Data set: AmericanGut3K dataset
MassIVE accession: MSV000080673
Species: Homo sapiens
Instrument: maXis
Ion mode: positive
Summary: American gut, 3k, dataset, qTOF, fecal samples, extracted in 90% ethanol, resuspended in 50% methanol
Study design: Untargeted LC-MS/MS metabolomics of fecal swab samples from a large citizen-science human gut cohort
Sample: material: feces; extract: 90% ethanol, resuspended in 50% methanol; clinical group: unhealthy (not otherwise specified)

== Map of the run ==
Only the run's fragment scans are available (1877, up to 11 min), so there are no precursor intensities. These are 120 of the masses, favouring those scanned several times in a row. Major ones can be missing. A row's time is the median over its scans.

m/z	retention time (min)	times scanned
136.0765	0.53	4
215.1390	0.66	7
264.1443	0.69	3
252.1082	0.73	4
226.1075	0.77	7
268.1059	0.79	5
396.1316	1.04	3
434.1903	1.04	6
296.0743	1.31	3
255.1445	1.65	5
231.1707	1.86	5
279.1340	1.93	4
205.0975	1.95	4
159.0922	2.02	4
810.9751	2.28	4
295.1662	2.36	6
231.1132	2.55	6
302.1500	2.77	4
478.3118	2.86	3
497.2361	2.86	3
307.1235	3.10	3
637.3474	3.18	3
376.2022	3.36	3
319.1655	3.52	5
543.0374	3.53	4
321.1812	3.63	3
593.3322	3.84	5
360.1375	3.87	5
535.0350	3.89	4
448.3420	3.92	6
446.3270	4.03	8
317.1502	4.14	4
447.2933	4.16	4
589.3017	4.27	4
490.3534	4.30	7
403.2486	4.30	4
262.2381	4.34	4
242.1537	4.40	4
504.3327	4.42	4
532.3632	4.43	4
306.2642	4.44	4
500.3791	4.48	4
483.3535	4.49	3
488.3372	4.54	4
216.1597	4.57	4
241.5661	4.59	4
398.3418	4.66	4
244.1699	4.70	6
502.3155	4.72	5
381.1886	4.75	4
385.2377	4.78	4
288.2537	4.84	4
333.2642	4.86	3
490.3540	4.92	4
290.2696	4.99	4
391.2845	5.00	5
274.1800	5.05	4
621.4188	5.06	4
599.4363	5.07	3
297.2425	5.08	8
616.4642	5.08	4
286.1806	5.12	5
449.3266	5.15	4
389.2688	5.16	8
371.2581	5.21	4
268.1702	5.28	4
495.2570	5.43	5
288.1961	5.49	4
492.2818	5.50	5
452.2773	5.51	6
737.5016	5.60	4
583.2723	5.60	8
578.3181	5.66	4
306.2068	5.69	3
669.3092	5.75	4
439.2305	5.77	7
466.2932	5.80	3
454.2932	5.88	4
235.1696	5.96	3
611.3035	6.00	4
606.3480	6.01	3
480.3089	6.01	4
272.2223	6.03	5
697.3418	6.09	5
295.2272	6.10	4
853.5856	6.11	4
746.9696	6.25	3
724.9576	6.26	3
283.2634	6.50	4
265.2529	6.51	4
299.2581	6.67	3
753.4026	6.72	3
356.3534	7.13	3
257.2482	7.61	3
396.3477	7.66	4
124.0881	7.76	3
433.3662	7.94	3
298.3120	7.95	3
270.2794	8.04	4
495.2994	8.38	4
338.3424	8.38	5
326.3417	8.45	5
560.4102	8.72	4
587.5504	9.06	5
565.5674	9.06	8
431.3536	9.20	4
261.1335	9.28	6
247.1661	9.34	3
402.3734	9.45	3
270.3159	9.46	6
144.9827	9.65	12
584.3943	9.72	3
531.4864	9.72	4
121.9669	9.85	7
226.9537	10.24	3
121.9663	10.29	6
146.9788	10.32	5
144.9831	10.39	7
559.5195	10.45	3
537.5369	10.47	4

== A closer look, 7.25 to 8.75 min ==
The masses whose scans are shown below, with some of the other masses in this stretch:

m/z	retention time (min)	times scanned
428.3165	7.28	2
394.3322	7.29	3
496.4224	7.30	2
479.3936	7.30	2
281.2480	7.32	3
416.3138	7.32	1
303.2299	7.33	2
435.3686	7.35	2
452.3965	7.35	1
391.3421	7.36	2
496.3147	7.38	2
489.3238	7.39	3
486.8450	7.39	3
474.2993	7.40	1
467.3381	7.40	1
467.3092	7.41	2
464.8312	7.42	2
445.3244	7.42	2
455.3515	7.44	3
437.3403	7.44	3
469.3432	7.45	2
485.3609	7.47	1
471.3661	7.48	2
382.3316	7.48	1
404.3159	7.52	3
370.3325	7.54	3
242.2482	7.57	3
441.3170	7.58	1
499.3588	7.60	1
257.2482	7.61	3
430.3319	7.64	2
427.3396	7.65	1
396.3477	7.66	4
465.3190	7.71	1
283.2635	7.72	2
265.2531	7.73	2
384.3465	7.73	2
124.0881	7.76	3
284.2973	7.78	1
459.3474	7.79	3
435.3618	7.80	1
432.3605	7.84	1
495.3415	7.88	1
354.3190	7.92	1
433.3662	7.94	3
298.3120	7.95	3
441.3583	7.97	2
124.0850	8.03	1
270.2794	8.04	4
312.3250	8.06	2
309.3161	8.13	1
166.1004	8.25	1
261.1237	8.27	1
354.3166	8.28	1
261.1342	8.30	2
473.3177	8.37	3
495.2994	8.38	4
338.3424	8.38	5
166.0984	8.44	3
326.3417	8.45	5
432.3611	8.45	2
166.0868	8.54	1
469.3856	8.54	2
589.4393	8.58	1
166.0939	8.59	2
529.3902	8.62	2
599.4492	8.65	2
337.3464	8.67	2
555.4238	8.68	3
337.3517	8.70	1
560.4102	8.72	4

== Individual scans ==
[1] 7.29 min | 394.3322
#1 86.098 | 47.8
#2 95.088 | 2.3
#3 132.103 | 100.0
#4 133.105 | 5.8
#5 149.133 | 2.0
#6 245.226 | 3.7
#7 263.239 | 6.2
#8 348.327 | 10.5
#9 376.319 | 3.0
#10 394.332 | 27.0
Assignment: Lipid FA 18:2 amide of leucine (C24H43NO3, [M+H]+), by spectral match.
Assigned peaks:
- m/z 394.332 precursor
- m/z 348.327 C23H42NO+ (loss of CH2O2)
- m/z 263.239 C18H31O+
- m/z 149.133 C11H17+
- m/z 132.103 C6H14NO2+

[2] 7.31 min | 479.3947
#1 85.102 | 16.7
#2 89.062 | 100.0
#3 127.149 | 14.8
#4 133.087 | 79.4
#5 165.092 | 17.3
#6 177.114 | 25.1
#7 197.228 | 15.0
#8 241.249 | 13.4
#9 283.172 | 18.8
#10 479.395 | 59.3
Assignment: C26H55O7+; most likely C26H54O7 as [M+H]+. No structure assigned. A better scan would help confirm this. (p = 0.76).
Possible structures for C26H54O7 [M+H]+ (probability):
- 3,6,9,12,15,18-Hexaoxadotriacontan-1-ol, CCCCCCCCCCCCCCOCCOCCOCCOCCOCCOCCO, p=30%
- CCCCCCCCCCCCCCC(O)COCCOCCOCCOCCOCCO, p=5%
- CCCCCCCCCCOCCOCCOCCOCCOCCOCCCCCCO, p=5%
- CCCCCCCCCCCCCCOCOCCCOCCOCCOCCOCCO, p=4%
- CCCCCCCCOCCOCCOCCOCCOCCOCCOCCCCCC, p=3%
- none of these, p=53%
Assigned peaks:
- m/z 479.395 precursor
- m/z 197.228 C14H29+
- m/z 165.092 C10H13O2+
- m/z 127.149 C9H19+
- m/z 85.102 C6H13+

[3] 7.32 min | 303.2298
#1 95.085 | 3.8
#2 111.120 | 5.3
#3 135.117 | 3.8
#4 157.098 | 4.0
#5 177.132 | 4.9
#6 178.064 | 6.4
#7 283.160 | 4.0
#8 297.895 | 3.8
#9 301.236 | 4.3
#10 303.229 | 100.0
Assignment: Tentative composition C18H32NaO2+. A better scan would help confirm this.

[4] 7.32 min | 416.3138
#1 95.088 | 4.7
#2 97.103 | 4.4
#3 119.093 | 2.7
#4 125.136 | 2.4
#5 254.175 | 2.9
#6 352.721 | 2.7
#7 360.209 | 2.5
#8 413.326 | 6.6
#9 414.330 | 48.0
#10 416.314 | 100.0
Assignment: Comes out with scan 1, and together they fit one molecule, C24H43NO3, as [M+H]+ there and [M+Na]+ here. The ion is then C24H43NNaO3+.

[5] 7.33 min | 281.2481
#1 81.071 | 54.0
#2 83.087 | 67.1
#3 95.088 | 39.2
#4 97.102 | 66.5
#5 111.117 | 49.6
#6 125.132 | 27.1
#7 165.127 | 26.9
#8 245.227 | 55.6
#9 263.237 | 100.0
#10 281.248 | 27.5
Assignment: C18H33O2+; most likely C18H32O2 as [M+H]+. No structure assigned. (p = 0.84).
Assigned peaks:
- m/z 281.248 precursor
- m/z 263.237 C18H31O+ (loss of H2O)
- m/z 245.227 C18H29+ (loss of 2 H2O)
- m/z 165.127 C11H17O+
- m/z 125.132 C9H17+
- m/z 111.117 C8H15+
- m/z 97.102 C7H13+
- m/z 81.071 C6H9+

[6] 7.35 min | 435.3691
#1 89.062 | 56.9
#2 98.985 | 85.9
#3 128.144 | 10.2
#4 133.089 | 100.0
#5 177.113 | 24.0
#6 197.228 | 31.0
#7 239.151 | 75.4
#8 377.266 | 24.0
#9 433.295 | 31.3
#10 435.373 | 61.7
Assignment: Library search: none. Formula: undetermined. Fragments with one fitting formula: 128.144 C8H18N+.

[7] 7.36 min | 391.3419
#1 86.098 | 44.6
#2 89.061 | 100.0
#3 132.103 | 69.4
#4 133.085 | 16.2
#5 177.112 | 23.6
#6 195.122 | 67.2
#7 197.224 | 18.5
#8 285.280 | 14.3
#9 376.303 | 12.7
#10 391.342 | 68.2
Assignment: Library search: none. Formula: undetermined. Fragments with one fitting formula: 132.103 C6H14NO2+.

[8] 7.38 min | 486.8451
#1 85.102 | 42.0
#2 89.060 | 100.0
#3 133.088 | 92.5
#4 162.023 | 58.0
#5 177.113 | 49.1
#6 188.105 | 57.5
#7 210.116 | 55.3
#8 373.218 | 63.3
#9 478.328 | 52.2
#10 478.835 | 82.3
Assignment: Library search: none. Formula: undetermined. Fragments with one fitting formula: 89.060 C4H9O2+, 85.102 C6H13+.

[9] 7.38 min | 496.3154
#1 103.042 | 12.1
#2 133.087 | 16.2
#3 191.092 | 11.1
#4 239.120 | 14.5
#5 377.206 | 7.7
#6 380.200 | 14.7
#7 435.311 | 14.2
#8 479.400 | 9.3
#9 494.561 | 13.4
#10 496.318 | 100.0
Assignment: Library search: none. Formula: undetermined. Fragments with one fitting formula: 133.087 C6H13O3+.

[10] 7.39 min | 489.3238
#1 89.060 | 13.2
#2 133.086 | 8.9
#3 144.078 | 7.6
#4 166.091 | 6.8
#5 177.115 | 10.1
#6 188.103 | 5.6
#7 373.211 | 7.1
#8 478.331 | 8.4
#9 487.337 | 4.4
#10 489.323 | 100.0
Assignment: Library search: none. Formula: undetermined. Fragments with one fitting formula: 133.086 C6H13O3+, 89.060 C4H9O2+.

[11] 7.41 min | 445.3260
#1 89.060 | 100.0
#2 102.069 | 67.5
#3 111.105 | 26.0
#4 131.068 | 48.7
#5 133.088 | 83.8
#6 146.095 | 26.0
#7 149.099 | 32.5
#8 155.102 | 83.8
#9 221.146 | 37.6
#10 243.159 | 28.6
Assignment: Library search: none. Formula: undetermined. Fragments with one fitting formula: 89.060 C4H9O2+.

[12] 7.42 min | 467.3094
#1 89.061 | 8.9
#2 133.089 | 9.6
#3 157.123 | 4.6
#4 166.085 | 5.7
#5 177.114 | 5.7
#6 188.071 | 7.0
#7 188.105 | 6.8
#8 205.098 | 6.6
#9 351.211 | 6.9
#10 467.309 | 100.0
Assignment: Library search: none. Formula: undetermined. Fragments with one fitting formula: 89.061 C4H9O2+.

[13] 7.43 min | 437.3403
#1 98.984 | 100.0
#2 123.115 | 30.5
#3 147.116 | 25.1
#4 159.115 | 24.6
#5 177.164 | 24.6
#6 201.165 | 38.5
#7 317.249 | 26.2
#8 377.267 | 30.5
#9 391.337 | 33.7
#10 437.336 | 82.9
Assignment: Tentative composition C30H45O2+. A better scan would help confirm this.

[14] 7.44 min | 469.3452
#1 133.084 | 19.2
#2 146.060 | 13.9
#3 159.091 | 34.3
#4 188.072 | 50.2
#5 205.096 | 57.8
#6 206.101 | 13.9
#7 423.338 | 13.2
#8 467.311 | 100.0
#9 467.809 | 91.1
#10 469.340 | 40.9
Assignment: The ion is C29H45N2O3+. A better scan would help confirm this.

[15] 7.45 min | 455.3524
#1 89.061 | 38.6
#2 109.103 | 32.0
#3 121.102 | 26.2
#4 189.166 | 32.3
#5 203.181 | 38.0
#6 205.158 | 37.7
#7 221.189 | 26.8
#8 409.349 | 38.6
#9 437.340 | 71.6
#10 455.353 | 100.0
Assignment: C30H47O3+; most likely C30H46O3 as [M+H]+. No structure assigned.

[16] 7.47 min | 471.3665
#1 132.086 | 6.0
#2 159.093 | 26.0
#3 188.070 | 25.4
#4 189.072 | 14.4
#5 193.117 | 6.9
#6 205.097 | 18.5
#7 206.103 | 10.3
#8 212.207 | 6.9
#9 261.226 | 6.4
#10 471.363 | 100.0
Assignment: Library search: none. Formula: undetermined. Fragments with one fitting formula: 159.093 C10H11N2+.

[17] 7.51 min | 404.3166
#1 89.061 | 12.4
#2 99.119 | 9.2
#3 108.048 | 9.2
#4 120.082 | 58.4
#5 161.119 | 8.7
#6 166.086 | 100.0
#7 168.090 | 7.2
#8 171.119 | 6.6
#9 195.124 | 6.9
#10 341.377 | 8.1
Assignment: Tentatively Phe-C16:0, CCCCCCCCCCCCCCCC(=O)NC(Cc1ccccc1)C(=O)O or a related isomer (C25H41NO3, [M+H]+). A better scan would help confirm this. (p = 0.69).
Possible structures for C25H41NO3 [M+H]+ (probability):
- Phe-C16:0, CCCCCCCCCCCCCCCC(=O)NC(Cc1ccccc1)C(=O)O, p=39%
- none of these, p=61%
Assigned peaks:
- m/z 166.086 C9H12NO2+
- m/z 120.082 C8H10N+

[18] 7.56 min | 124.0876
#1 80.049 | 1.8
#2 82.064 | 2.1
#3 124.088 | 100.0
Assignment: Tentative composition C6H10N3+. A better scan would help confirm this.

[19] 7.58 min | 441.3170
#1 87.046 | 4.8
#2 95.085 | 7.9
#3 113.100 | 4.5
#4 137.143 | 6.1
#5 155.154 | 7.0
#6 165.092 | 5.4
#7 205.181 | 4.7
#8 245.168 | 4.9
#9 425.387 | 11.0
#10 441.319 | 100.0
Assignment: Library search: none. Formula: undetermined. Fragments with one fitting formula: 95.085 C7H11+.

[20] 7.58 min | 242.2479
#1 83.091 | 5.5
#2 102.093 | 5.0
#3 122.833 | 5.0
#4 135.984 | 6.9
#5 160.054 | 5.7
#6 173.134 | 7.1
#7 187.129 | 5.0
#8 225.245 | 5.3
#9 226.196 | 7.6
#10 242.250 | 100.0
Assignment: The ion is C15H32NO+. A better scan would help confirm this.

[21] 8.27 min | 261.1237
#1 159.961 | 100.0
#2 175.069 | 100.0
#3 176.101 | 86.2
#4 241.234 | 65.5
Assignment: Tentative composition C14H17N2O3+.

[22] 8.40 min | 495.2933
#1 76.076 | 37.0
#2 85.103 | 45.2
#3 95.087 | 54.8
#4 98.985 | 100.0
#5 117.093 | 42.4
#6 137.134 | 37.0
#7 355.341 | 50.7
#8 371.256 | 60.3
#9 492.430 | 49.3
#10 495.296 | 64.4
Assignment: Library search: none. Formula: undetermined. Fragments with one fitting formula: 95.087 C7H11+, 76.076 C3H10NO+.

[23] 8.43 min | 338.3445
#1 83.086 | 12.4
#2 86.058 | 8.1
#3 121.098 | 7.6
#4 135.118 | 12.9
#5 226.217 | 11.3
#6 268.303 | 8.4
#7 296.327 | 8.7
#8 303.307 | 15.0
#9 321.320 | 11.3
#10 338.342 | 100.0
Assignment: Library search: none. Formula: undetermined. Precursor loses NH3 to 321.320. Fragments with one fitting formula: 83.086 C6H11+.

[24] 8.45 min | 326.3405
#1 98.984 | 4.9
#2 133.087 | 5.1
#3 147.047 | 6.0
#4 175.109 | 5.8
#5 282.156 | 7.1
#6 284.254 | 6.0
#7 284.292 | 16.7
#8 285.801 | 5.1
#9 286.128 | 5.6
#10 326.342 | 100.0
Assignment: Tentative composition C21H44NO+. A better scan would help confirm this.

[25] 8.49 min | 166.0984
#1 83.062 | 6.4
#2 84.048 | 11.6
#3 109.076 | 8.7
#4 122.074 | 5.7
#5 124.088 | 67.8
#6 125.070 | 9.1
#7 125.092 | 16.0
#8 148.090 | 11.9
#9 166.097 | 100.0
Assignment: Tentative composition C8H12N3O+. A better scan would help confirm this. (p = 0.78).
Possible structures for C8H11N3O [M+H]+ (probability):
- N-(2,5-dimethylpyrimidin-4-yl)acetamide, CC(=O)Nc1nc(C)ncc1C (in silico), p=6%
- CC(=O)Nc1cnc(C)nc1C (in silico), p=3%
- CC(=O)Nc1nc(C)cnc1C (in silico), p=3%
- none of these, p=88%
Assigned peaks:
- m/z 166.097 precursor
- m/z 124.088 C6H10N3+ (loss of C2H2O)
- m/z 109.076 C6H9N2+ (loss of C2H3NO)
- m/z 83.062 C4H7N2+ (loss of C4H5NO)

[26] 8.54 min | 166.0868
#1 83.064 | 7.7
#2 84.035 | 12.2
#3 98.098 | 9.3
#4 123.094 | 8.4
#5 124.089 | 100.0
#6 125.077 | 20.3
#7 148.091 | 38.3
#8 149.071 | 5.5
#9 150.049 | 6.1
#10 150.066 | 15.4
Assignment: The ion is C9H12NO2+. A better scan would help confirm this. (p = 0.95)

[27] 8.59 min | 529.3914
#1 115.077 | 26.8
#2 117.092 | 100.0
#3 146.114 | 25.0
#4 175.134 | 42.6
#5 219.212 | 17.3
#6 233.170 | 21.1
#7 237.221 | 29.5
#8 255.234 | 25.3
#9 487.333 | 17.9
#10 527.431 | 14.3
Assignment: Tentative composition C33H53O5+. A better scan would help confirm this. (p = 0.80).
Assigned peaks:
- m/z 255.234 C16H31O2+
- m/z 219.212 C16H27+
- m/z 175.134 C9H19O3+
- m/z 117.092 C6H13O2+
- m/z 115.077 C6H11O2+

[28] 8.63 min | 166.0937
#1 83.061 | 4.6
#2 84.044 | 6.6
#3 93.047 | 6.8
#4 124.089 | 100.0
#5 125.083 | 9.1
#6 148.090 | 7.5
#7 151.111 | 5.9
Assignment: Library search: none. Formula: undetermined. Fragments with one fitting formula: 84.044 C4H6NO+.

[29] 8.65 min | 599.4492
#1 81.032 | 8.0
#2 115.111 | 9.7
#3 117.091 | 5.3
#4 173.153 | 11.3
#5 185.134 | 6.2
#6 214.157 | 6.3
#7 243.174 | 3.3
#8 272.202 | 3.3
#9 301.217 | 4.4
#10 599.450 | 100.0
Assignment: Tentative composition C32H64NaO8+. A better scan would help confirm this. (p = 0.74).
Assigned peaks:
- m/z 599.450 precursor
- m/z 301.217 C20H29O2+
- m/z 185.134 C14H17+
- m/z 117.091 C6H13O2+
- m/z 115.111 C7H15O+
- m/z 81.032 C3H6NaO+

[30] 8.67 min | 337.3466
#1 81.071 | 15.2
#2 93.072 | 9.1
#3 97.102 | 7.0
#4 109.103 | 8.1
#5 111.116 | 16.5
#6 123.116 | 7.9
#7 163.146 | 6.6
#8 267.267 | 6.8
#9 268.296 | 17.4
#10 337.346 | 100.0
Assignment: The ion is C23H45O+. A better scan would help confirm this.

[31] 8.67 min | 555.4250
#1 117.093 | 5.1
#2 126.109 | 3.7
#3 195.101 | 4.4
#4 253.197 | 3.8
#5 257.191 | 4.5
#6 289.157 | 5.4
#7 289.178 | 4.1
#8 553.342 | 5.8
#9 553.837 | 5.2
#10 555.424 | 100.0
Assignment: The ion is C30H60NaO7+. A better scan would help confirm this.

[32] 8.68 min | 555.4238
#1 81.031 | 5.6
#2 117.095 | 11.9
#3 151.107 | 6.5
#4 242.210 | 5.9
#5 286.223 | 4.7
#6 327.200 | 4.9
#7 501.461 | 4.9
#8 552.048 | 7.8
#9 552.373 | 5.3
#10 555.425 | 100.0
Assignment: The ion is C30H60NaO7+. A better scan would help confirm this.

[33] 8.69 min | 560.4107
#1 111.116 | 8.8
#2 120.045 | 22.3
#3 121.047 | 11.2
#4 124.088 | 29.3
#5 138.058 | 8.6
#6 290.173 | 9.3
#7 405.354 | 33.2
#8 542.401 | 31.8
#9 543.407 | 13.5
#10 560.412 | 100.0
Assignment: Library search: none. Formula: undetermined. Precursor loses H2O to 542.401. Fragments with one fitting formula: 124.088 C6H10N3+.

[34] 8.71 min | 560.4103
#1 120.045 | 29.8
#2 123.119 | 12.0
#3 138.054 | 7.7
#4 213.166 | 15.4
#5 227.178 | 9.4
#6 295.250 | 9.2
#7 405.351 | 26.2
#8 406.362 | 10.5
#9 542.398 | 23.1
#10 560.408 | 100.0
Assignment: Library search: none. Formula: undetermined.

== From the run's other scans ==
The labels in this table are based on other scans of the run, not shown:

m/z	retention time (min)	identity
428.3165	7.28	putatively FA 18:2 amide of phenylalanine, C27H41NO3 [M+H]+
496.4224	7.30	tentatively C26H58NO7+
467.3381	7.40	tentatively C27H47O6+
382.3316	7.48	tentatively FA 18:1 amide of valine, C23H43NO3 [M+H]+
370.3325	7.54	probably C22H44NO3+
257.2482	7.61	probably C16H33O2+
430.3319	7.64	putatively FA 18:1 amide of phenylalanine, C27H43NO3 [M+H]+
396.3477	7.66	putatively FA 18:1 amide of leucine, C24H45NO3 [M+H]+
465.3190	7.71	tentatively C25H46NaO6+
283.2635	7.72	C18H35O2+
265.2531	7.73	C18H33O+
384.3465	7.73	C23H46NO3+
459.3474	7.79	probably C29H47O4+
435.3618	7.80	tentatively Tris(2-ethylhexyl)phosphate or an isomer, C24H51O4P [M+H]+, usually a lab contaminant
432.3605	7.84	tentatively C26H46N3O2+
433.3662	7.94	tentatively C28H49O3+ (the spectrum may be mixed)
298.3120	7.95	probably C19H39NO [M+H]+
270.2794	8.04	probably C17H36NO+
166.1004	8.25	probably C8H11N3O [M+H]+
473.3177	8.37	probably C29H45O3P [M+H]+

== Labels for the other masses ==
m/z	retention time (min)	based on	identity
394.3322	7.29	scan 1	putatively FA 18:2 amide of leucine, C24H43NO3 [M+H]+
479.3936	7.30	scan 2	probably C26H54O7 [M+H]+
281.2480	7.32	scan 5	probably C18H32O2 [M+H]+
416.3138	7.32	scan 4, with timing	probably [M+Na]+ of the molecule that gives 394.3322 (putatively FA 18:2 amide of leucine)
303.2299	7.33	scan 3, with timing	probably [M+Na]+ of the molecule that gives 281.2480 (C18H32O2)
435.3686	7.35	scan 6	unknown
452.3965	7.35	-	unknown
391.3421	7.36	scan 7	unknown
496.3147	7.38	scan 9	unknown
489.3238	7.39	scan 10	unknown
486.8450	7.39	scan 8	unknown
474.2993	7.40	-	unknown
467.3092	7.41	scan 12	unknown
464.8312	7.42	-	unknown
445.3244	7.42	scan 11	unknown
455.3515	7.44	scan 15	probably C30H46O3 [M+H]+
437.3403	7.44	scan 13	tentatively C30H45O2+
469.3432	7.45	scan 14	probably C29H45N2O3+
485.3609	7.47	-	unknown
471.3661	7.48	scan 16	unknown
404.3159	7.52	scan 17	tentatively Phe-C16:0 or an isomer, C25H41NO3 [M+H]+
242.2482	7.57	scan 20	probably C15H32NO+
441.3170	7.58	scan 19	unknown
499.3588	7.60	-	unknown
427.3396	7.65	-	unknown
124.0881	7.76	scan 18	tentatively C6H10N3+
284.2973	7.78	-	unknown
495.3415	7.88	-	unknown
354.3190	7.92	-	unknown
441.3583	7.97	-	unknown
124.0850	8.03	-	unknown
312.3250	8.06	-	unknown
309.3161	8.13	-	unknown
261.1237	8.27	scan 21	tentatively C14H17N2O3+
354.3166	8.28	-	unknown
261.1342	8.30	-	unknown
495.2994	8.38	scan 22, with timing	probably [M+Na]+ of the molecule that gives 473.3177 (C29H45O3P)
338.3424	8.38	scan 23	unknown
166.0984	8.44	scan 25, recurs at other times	tentatively C8H12N3O+ (perhaps background, or a peak's tail)
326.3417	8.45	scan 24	tentatively C21H44NO+
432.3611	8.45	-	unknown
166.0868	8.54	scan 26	probably C9H12NO2+
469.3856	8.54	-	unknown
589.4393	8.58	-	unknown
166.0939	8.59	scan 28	unknown
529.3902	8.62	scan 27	tentatively C33H53O5+
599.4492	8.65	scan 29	tentatively C32H64NaO8+
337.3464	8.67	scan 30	probably C23H45O+
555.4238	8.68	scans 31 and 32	probably C30H60NaO7+
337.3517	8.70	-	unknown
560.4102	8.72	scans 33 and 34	unknown

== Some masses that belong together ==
- At 7.29 min, 2 masses probably come from one molecule, putatively FA 18:2 amide of leucine (C24H43NO3): 394.3322 [M+H]+ and 416.3138 [M+Na]+.
- At 7.32 min, 2 masses probably come from one molecule, C18H32O2: 281.2480 [M+H]+ and 303.2299 [M+Na]+.
- At 8.37 min, 2 masses probably come from one molecule, C29H45O3P: 473.3177 [M+H]+ and 495.2994 [M+Na]+.